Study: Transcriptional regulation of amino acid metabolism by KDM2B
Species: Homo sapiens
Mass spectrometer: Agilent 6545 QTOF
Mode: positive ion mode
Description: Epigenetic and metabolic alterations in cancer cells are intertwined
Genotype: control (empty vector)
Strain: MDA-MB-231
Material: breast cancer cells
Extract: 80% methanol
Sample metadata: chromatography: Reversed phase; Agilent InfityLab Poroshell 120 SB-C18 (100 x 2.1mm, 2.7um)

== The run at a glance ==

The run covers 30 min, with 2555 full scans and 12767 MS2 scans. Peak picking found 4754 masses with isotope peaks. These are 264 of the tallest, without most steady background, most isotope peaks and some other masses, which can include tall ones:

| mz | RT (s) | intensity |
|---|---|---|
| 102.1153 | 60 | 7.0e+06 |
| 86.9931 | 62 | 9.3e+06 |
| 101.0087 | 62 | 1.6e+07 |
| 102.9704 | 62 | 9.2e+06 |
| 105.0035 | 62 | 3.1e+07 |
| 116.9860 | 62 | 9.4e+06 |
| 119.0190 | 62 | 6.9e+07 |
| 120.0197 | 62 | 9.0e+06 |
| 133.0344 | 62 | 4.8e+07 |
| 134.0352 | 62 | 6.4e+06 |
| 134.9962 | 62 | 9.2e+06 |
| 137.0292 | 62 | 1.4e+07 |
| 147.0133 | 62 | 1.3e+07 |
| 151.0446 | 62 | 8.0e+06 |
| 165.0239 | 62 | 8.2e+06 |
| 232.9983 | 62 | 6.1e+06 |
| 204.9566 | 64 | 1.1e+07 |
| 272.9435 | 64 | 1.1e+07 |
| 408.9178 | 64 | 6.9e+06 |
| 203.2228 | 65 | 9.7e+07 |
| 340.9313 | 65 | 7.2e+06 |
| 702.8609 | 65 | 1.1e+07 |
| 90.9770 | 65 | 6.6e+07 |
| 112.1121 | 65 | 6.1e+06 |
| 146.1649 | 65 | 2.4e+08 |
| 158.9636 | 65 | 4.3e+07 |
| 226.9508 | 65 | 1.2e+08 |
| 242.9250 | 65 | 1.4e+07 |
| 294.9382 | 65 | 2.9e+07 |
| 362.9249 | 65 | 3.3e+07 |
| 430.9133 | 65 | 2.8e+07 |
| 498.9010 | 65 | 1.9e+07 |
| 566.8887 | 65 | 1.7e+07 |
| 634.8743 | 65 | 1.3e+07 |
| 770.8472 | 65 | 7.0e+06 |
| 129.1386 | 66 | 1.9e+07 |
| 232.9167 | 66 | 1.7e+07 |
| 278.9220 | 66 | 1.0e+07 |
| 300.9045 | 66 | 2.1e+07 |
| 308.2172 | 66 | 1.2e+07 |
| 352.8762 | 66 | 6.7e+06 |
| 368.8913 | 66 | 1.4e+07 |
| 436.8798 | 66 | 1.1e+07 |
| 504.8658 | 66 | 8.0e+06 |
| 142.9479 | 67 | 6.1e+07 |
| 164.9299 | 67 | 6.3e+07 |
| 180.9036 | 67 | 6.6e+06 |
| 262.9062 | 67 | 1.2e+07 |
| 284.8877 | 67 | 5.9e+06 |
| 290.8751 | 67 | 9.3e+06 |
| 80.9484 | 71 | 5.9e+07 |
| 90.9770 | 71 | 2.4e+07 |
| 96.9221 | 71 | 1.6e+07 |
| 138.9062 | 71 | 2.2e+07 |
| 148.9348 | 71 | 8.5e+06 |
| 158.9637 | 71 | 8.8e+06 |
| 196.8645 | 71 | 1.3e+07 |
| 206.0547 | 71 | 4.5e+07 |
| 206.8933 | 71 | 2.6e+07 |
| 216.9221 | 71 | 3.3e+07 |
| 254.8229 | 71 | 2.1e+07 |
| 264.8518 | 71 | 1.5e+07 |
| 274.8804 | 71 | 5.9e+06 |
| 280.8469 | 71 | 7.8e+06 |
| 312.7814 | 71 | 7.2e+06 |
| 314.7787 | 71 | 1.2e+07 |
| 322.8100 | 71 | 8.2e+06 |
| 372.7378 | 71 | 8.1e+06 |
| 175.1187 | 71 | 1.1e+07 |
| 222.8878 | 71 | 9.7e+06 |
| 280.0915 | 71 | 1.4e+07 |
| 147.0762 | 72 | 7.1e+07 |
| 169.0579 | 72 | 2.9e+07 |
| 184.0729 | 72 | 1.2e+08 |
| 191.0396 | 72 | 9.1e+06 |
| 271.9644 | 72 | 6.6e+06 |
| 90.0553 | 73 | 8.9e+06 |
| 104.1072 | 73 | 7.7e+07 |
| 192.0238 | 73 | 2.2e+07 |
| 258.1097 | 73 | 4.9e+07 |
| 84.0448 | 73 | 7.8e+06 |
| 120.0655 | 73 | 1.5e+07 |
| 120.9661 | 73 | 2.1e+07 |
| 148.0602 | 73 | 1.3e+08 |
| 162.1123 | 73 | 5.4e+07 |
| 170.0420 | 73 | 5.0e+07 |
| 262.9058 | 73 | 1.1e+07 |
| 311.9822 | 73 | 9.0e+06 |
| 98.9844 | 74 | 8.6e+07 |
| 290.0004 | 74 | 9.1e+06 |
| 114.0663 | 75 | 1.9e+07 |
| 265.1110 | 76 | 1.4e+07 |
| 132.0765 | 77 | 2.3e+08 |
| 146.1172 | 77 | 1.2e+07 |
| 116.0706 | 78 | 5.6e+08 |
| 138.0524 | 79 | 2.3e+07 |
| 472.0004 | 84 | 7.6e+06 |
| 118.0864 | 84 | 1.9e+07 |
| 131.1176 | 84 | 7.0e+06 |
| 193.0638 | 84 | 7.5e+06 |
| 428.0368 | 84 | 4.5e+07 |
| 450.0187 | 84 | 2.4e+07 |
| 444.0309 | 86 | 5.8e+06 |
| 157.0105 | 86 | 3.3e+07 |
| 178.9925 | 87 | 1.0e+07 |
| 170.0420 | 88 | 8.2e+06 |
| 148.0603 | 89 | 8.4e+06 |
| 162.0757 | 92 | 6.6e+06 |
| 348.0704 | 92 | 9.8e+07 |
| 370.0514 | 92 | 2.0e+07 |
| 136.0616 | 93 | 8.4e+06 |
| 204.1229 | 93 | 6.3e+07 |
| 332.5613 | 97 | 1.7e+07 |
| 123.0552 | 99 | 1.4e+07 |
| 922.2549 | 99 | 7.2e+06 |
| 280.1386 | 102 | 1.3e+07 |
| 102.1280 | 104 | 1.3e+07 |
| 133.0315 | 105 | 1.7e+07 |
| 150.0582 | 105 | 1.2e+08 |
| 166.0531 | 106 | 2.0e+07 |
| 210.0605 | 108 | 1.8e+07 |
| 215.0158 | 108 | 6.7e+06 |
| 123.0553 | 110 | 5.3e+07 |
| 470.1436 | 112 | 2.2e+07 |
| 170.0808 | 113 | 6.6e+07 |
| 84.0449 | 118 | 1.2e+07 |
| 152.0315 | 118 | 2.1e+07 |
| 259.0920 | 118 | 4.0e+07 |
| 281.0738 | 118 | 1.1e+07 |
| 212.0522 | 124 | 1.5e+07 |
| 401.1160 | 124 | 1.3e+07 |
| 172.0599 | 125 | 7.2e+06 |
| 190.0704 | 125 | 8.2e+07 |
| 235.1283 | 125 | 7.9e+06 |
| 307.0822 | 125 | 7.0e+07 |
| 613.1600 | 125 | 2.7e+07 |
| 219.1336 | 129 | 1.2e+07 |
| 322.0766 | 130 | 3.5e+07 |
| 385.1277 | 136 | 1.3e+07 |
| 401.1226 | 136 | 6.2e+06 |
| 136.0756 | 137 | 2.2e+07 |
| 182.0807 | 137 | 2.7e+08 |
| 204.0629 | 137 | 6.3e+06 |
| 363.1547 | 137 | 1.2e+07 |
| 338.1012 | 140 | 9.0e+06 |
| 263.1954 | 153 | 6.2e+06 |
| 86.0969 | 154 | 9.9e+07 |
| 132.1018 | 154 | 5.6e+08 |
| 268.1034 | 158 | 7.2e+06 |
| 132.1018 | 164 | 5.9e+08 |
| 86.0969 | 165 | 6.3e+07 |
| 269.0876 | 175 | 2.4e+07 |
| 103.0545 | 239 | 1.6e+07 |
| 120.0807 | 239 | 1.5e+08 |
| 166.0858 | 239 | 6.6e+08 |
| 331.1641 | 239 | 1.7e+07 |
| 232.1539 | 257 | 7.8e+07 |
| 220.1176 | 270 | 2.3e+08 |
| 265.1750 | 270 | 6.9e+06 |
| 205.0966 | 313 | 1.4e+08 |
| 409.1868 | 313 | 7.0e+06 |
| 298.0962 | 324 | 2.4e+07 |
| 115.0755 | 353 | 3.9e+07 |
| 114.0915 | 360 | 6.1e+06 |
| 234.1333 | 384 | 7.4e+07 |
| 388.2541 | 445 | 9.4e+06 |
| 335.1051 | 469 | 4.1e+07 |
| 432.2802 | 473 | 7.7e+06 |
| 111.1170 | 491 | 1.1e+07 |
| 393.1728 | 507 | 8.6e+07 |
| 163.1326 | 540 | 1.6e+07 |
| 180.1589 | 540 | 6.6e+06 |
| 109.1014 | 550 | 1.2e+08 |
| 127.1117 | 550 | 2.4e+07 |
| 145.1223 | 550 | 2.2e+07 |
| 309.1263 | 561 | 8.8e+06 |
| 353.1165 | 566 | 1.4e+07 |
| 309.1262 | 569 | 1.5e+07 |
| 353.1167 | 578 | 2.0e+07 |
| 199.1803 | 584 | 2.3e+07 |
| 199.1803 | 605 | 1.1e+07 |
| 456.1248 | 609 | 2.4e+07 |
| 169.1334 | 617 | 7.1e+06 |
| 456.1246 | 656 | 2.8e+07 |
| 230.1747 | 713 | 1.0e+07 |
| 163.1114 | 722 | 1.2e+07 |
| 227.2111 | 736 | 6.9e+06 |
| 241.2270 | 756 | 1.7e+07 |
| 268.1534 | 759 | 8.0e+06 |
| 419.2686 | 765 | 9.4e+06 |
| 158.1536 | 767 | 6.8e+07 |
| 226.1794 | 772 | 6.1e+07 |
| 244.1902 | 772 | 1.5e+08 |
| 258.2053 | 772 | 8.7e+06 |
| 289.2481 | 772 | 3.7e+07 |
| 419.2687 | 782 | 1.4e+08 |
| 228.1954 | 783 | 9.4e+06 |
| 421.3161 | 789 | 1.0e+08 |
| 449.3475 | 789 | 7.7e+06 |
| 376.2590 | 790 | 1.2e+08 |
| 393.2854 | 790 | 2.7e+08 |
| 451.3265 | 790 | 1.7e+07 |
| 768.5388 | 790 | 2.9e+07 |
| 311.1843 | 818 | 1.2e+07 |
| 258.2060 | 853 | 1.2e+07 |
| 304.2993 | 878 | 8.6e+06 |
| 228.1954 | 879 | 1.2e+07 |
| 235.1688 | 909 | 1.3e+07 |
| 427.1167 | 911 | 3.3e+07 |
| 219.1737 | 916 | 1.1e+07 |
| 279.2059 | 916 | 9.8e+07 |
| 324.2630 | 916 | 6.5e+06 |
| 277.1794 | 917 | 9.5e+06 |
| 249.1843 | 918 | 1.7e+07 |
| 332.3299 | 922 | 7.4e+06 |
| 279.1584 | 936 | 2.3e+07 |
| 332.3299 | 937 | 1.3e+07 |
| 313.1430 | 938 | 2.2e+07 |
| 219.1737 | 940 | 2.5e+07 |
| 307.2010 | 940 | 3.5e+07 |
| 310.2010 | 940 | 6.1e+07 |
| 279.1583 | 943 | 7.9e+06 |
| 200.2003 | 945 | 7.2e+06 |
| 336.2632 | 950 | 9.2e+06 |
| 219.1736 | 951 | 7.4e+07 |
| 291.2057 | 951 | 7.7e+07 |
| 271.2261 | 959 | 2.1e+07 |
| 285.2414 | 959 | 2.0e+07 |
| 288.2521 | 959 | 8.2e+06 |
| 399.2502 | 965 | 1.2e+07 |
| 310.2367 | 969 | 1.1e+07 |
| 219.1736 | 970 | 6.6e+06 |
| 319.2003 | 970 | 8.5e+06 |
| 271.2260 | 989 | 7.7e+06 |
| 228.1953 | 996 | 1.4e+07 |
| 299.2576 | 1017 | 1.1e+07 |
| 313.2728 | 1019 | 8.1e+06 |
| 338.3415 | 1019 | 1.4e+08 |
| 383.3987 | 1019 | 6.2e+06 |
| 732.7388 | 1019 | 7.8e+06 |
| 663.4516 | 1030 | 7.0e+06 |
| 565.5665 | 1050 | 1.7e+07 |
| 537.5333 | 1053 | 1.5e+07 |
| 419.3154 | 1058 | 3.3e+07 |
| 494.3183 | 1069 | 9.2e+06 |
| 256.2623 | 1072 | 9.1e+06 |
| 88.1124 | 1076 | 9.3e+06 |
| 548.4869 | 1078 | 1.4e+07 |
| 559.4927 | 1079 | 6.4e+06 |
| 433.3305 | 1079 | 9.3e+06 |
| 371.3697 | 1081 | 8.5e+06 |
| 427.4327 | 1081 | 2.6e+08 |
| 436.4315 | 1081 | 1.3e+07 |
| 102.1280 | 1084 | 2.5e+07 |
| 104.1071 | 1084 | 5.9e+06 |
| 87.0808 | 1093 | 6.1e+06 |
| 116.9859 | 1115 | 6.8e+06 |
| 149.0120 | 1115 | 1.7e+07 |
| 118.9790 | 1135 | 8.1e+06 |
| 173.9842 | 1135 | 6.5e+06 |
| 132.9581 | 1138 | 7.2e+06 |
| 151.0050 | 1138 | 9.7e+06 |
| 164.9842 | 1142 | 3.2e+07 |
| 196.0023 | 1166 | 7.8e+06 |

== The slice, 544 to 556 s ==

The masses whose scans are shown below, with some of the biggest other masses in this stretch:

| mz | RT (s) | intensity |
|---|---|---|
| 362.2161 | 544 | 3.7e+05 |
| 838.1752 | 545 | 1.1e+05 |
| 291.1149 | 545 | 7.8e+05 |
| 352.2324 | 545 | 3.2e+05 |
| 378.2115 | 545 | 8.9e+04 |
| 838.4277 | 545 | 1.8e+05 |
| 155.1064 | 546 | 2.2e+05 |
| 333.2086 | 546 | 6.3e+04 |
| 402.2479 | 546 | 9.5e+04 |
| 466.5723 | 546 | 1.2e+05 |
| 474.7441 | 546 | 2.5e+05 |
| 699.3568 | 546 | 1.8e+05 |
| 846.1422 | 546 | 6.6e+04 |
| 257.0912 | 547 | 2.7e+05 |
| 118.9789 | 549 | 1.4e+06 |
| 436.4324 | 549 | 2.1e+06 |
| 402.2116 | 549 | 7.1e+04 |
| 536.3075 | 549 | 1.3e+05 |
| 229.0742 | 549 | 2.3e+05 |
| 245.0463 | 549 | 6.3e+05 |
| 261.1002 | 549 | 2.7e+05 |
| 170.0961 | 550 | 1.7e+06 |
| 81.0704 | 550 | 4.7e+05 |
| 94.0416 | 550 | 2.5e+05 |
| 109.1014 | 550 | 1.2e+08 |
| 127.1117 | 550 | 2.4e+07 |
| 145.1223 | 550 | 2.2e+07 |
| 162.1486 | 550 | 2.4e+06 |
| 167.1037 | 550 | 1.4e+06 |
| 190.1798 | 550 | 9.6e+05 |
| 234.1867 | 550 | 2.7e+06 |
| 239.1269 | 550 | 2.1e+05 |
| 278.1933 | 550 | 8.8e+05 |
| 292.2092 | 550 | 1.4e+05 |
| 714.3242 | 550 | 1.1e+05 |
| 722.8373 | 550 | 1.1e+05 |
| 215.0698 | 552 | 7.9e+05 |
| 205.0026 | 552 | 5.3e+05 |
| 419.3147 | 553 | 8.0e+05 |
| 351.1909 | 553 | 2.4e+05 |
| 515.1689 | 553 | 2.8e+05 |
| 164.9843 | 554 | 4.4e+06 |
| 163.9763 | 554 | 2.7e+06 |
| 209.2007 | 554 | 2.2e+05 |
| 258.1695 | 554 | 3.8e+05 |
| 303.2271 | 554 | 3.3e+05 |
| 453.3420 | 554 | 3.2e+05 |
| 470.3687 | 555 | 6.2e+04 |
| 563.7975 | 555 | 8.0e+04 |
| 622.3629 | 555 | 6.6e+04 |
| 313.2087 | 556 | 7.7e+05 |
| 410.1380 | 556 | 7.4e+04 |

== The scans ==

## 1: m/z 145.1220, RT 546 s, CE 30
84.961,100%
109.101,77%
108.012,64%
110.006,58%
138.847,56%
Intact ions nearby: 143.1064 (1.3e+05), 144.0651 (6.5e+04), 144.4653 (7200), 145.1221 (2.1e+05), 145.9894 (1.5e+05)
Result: Precursor loses 2 H2O to 109.101. Likely formula C8H16O2 ([M+H]+, ion C8H17O2+).

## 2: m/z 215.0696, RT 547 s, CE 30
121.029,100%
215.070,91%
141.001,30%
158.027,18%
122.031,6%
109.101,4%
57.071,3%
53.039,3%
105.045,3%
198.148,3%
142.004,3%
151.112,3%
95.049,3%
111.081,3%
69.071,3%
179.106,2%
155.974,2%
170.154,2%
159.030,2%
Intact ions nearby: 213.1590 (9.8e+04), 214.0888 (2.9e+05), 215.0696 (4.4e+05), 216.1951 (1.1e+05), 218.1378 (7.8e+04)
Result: Likely formula C13H10O3 ([M+H]+, ion C13H11O3+).
Structure candidates for C13H10O3 [M+H]+, most likely first:
  Phenyl salicylate, O=C(Oc1ccccc1)c1ccccc1O: 35%
  4,4'-Dihydroxybenzophenone, O=C(c1ccc(O)cc1)c1ccc(O)cc1: 13%
  2,2'-Dihydroxybenzophenone, O=C(c1ccccc1O)c1ccccc1O: 5%
  2,4'-Dihydroxybenzophenone, O=C(c1ccc(O)cc1)c1ccccc1O: 5%
  something else: 42%

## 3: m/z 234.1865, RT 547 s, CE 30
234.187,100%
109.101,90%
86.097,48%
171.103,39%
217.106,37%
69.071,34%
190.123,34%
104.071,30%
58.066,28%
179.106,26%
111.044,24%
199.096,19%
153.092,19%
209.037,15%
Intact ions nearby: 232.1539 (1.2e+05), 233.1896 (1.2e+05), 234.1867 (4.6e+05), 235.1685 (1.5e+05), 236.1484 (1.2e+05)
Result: Peaks explained: 109.101 C8H13+, 86.097 C5H12N+, 69.071 C5H9+. Ion formula probably C15H24NO+.

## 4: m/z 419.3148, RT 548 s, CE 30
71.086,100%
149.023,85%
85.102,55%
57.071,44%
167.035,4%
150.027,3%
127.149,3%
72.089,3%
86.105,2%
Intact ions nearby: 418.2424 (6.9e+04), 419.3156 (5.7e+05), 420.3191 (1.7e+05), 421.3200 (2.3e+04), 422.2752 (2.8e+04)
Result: Fragments with one fitting formula: 85.102 C6H13+, 71.086 C5H11+. No formula scored well. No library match.

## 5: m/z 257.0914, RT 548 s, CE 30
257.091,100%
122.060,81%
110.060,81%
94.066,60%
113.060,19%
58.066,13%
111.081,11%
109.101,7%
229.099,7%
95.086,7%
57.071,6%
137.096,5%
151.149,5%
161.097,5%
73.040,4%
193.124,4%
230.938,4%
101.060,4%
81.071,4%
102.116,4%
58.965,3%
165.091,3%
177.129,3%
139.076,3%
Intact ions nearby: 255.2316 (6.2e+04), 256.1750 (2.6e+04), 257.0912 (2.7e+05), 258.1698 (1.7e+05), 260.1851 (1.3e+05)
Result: Fragments with one fitting formula: 113.060 C6H9O2+, 111.081 C7H11O+, 110.060 C6H8NO+, 109.101 C8H13+, 94.066 C6H8N+. No formula scored well. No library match.

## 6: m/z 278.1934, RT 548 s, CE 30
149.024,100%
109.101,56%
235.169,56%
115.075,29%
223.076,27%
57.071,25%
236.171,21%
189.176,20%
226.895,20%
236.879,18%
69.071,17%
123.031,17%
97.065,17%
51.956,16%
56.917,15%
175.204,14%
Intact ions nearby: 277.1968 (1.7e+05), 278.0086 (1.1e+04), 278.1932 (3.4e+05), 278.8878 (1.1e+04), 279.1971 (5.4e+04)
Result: Fragments with one fitting formula: 109.101 C8H13+. No formula scored well. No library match.

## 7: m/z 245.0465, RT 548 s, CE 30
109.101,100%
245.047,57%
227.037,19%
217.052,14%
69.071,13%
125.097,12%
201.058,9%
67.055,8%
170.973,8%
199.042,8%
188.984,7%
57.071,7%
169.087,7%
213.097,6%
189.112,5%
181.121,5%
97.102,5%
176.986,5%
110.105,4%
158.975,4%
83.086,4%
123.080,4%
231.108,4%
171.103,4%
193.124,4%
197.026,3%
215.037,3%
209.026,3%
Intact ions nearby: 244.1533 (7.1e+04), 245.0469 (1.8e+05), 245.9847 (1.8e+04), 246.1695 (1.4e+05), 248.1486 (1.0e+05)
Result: Precursor loses H2O to 227.037, CO to 217.052. Tentative formulas, best first: C10H13O5S+ 0.53. If right, neutral C10H12O5S, [M+H]+. If C10H13O5S+: peaks explained: 227.037 C10H11O4S+, 125.097 C8H13O+, 109.101 C8H13+, 69.071 C5H9+. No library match.

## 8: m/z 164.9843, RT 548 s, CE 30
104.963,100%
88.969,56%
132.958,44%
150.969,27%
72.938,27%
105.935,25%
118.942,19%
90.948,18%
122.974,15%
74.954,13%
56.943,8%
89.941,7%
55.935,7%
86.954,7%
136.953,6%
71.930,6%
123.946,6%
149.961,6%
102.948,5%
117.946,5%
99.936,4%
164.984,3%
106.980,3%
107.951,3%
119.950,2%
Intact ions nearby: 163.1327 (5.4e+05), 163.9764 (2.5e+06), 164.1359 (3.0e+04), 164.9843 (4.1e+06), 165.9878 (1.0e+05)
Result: Likely inorganic or metal-containing ion.

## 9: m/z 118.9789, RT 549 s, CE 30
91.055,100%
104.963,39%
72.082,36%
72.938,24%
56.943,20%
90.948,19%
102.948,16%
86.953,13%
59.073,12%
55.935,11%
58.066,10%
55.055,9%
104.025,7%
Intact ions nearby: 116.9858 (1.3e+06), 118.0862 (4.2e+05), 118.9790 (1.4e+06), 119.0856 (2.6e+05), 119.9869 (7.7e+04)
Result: Likely inorganic or metal-containing ion. This scan alone may not settle the call.

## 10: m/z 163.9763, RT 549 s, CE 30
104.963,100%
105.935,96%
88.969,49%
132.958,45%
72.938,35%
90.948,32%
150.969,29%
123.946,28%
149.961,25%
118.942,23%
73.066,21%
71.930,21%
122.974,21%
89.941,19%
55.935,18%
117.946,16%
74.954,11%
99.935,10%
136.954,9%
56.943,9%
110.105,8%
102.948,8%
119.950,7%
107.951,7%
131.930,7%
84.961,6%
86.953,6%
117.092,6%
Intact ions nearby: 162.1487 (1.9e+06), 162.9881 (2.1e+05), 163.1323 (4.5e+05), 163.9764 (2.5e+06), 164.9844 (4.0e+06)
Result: Likely inorganic or metal-containing ion.

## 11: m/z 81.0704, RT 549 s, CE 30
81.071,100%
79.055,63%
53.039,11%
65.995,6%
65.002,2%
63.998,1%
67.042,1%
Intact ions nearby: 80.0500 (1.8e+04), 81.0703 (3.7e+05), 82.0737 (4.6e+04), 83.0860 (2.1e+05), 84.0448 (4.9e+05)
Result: Precursor loses C2H4 to 53.039. Fragments with one fitting formula: 79.055 C6H7+. No formula scored well. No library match.

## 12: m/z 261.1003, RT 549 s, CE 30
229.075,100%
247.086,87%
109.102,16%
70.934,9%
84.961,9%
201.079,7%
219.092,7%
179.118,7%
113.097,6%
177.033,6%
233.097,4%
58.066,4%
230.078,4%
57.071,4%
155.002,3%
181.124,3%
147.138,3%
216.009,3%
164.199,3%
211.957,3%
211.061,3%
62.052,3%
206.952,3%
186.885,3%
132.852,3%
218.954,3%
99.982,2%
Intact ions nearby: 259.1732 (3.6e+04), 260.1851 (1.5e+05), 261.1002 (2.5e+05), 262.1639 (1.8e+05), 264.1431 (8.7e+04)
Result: Precursor loses CH4O to 229.075. Fragments with one fitting formula: 113.097 C7H13O+, 109.102 C8H13+. No formula scored well. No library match.

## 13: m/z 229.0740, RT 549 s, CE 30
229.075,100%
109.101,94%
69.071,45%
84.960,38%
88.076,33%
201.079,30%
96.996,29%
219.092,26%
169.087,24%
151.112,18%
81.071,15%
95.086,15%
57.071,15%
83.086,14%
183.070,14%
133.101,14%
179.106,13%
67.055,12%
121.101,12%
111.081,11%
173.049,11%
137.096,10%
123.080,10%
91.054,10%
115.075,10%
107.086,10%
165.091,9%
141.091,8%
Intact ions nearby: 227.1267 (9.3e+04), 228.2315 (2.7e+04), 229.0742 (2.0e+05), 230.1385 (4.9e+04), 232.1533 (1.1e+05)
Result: Precursor loses CO to 201.079, CH2O2 to 183.070. Fragments with one fitting formula: 121.101 C9H13+, 109.101 C8H13+, 95.086 C7H11+, 88.076 C4H10NO+, 83.086 C6H11+. No formula scored well. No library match.

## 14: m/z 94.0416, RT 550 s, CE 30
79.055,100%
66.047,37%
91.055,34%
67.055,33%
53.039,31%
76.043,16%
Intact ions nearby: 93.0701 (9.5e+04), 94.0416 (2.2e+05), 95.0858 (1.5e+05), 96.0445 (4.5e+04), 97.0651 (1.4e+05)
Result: Precursor loses CO to 66.047. No formula scored well. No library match.

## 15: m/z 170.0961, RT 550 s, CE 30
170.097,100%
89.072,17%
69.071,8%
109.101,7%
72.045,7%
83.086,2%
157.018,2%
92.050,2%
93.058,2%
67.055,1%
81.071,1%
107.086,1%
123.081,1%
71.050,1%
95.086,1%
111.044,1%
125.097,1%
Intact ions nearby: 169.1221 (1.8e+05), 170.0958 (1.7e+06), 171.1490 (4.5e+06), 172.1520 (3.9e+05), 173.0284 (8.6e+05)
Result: Precursor loses C6H6 to 92.050. Assigned ions: 92.050 C6H6N+, 81.071 C6H9+, 67.055 C5H7+. Composition C12H12N+; not identified further.

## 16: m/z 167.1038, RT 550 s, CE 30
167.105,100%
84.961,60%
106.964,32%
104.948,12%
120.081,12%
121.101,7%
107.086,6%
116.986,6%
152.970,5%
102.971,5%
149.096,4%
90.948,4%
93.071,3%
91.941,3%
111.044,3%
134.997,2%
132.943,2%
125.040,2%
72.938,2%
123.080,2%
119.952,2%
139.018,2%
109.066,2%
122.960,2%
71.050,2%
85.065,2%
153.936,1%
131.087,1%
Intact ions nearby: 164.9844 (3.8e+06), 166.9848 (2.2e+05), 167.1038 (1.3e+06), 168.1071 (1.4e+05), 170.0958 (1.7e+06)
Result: Comes out with scan 1, and the two masses fit one molecule, C8H16O2, as [M+H]+ there and [M+Na]+ here. Without that clue: No formula scored well. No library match.

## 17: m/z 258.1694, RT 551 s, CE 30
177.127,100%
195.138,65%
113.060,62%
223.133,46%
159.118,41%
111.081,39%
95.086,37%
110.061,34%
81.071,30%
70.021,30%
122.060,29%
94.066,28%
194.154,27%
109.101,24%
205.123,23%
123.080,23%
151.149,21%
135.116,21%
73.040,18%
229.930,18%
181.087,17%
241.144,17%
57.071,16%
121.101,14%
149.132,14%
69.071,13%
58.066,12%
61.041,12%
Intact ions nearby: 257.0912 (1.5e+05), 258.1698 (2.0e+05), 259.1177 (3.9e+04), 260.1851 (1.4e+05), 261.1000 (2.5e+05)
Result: Precursor loses NH3 to 241.144, H2O + NH3 to 223.133, CH2O2 + H2O to 194.154. Composition C13H24NO4+; not identified further.

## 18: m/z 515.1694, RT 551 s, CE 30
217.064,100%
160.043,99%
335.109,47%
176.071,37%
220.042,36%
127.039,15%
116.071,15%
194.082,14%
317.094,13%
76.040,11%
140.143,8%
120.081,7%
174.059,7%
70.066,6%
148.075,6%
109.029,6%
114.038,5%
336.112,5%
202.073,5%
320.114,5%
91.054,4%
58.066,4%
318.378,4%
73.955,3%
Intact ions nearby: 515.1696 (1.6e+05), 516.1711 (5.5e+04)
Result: Precursor loses C6H12O6 to 335.109. Fragments with one fitting formula: 127.039 C6H7O3+, 120.081 C8H10N+, 116.071 C5H10NO2+, 76.040 C2H6NO2+, 70.066 C4H8N+. No formula scored well. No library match.

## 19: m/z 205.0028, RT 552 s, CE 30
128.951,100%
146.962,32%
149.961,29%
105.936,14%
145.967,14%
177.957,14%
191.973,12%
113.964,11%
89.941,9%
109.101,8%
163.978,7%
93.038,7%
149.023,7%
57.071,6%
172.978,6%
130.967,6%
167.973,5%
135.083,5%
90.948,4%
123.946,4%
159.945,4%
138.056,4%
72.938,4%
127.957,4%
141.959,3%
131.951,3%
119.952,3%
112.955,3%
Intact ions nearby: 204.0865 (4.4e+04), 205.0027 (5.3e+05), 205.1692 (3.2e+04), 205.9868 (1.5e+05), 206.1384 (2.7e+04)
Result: Likely inorganic or metal-containing ion.

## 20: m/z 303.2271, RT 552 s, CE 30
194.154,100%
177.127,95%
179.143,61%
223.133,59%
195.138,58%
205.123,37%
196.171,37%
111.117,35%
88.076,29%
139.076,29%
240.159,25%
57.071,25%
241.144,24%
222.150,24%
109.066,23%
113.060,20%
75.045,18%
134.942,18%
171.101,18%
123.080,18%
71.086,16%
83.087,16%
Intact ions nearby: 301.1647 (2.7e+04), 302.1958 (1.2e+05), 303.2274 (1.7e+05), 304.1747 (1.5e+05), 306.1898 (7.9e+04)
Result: Ion formula probably C15H31N2O4+. This ion alone may not settle the call.

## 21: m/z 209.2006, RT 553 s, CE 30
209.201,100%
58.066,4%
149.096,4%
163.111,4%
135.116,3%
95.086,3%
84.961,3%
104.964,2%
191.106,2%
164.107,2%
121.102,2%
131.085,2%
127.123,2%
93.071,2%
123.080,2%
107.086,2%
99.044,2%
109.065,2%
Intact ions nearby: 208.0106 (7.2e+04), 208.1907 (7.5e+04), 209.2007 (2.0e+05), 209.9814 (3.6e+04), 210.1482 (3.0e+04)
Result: Ion formula probably C13H25N2+.

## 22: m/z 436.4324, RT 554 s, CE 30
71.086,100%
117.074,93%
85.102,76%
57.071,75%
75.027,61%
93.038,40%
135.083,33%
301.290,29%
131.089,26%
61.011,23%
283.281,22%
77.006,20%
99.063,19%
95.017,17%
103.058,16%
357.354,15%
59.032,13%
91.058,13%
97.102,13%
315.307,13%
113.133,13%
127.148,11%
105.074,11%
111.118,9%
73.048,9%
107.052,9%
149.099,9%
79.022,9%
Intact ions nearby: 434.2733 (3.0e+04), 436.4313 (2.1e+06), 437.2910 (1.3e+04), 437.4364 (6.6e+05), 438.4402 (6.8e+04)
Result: Fragments with one fitting formula: 113.133 C8H17+, 111.118 C8H15+, 97.102 C7H13+, 85.102 C6H13+, 71.086 C5H11+. No formula scored well. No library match.

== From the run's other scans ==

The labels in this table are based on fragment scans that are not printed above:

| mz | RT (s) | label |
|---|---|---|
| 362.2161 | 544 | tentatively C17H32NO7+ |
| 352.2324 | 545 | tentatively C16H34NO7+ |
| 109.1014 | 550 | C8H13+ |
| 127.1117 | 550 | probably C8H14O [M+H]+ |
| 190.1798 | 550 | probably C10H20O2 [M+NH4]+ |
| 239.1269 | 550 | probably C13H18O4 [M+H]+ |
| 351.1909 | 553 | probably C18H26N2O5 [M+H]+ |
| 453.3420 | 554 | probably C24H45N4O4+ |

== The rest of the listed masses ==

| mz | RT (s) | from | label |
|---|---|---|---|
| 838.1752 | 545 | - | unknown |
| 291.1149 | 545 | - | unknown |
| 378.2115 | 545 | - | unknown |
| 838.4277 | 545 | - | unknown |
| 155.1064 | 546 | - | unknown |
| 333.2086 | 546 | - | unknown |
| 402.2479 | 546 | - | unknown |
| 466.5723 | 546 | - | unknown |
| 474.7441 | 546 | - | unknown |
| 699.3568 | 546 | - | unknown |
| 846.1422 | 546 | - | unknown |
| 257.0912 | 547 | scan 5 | unknown |
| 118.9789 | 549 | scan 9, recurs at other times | probably an inorganic or metal-containing ion (perhaps background, or a peak's tail) |
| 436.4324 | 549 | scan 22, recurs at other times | unknown (perhaps background, or a peak's tail) |
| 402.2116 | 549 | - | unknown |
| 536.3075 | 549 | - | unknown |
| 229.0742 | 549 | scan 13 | unknown |
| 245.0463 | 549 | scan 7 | unknown |
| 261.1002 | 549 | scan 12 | unknown |
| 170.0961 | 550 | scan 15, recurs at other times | probably C12H12N+ (perhaps background, or a peak's tail) |
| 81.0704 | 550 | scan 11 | unknown |
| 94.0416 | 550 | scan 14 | unknown |
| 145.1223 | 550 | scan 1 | probably C8H16O2 [M+H]+ |
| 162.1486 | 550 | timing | probably [M+NH4]+ of the molecule that gives 145.1223 (C8H16O2) |
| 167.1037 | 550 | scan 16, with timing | probably [M+Na]+ of the molecule that gives 145.1223 (C8H16O2) |
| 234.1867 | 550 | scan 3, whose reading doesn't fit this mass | unknown |
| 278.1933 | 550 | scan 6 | unknown |
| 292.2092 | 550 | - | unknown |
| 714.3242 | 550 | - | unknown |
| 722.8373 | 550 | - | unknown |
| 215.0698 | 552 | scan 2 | probably C13H10O3 [M+H]+ |
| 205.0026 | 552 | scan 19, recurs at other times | probably an inorganic or metal-containing ion (perhaps background, or a peak's tail) |
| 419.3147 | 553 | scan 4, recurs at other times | unknown (perhaps background, or a peak's tail) |
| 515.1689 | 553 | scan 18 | unknown |
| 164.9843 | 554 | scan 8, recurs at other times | probably an inorganic or metal-containing ion (perhaps background, or a peak's tail) |
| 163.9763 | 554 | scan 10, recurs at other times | probably an inorganic or metal-containing ion (perhaps background, or a peak's tail) |
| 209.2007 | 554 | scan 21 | tentatively C13H25N2+ |
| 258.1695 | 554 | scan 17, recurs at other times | C13H24NO4+ (perhaps background, or a peak's tail) |
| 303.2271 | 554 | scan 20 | tentatively C15H31N2O4+ |
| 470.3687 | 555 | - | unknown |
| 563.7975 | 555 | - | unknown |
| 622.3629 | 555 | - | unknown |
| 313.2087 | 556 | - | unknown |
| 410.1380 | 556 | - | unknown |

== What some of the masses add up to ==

- At 550 s, 3 masses probably come from one molecule, C8H16O2: 145.1223 [M+H]+, 167.1037 [M+Na]+ and 162.1486 [M+NH4]+.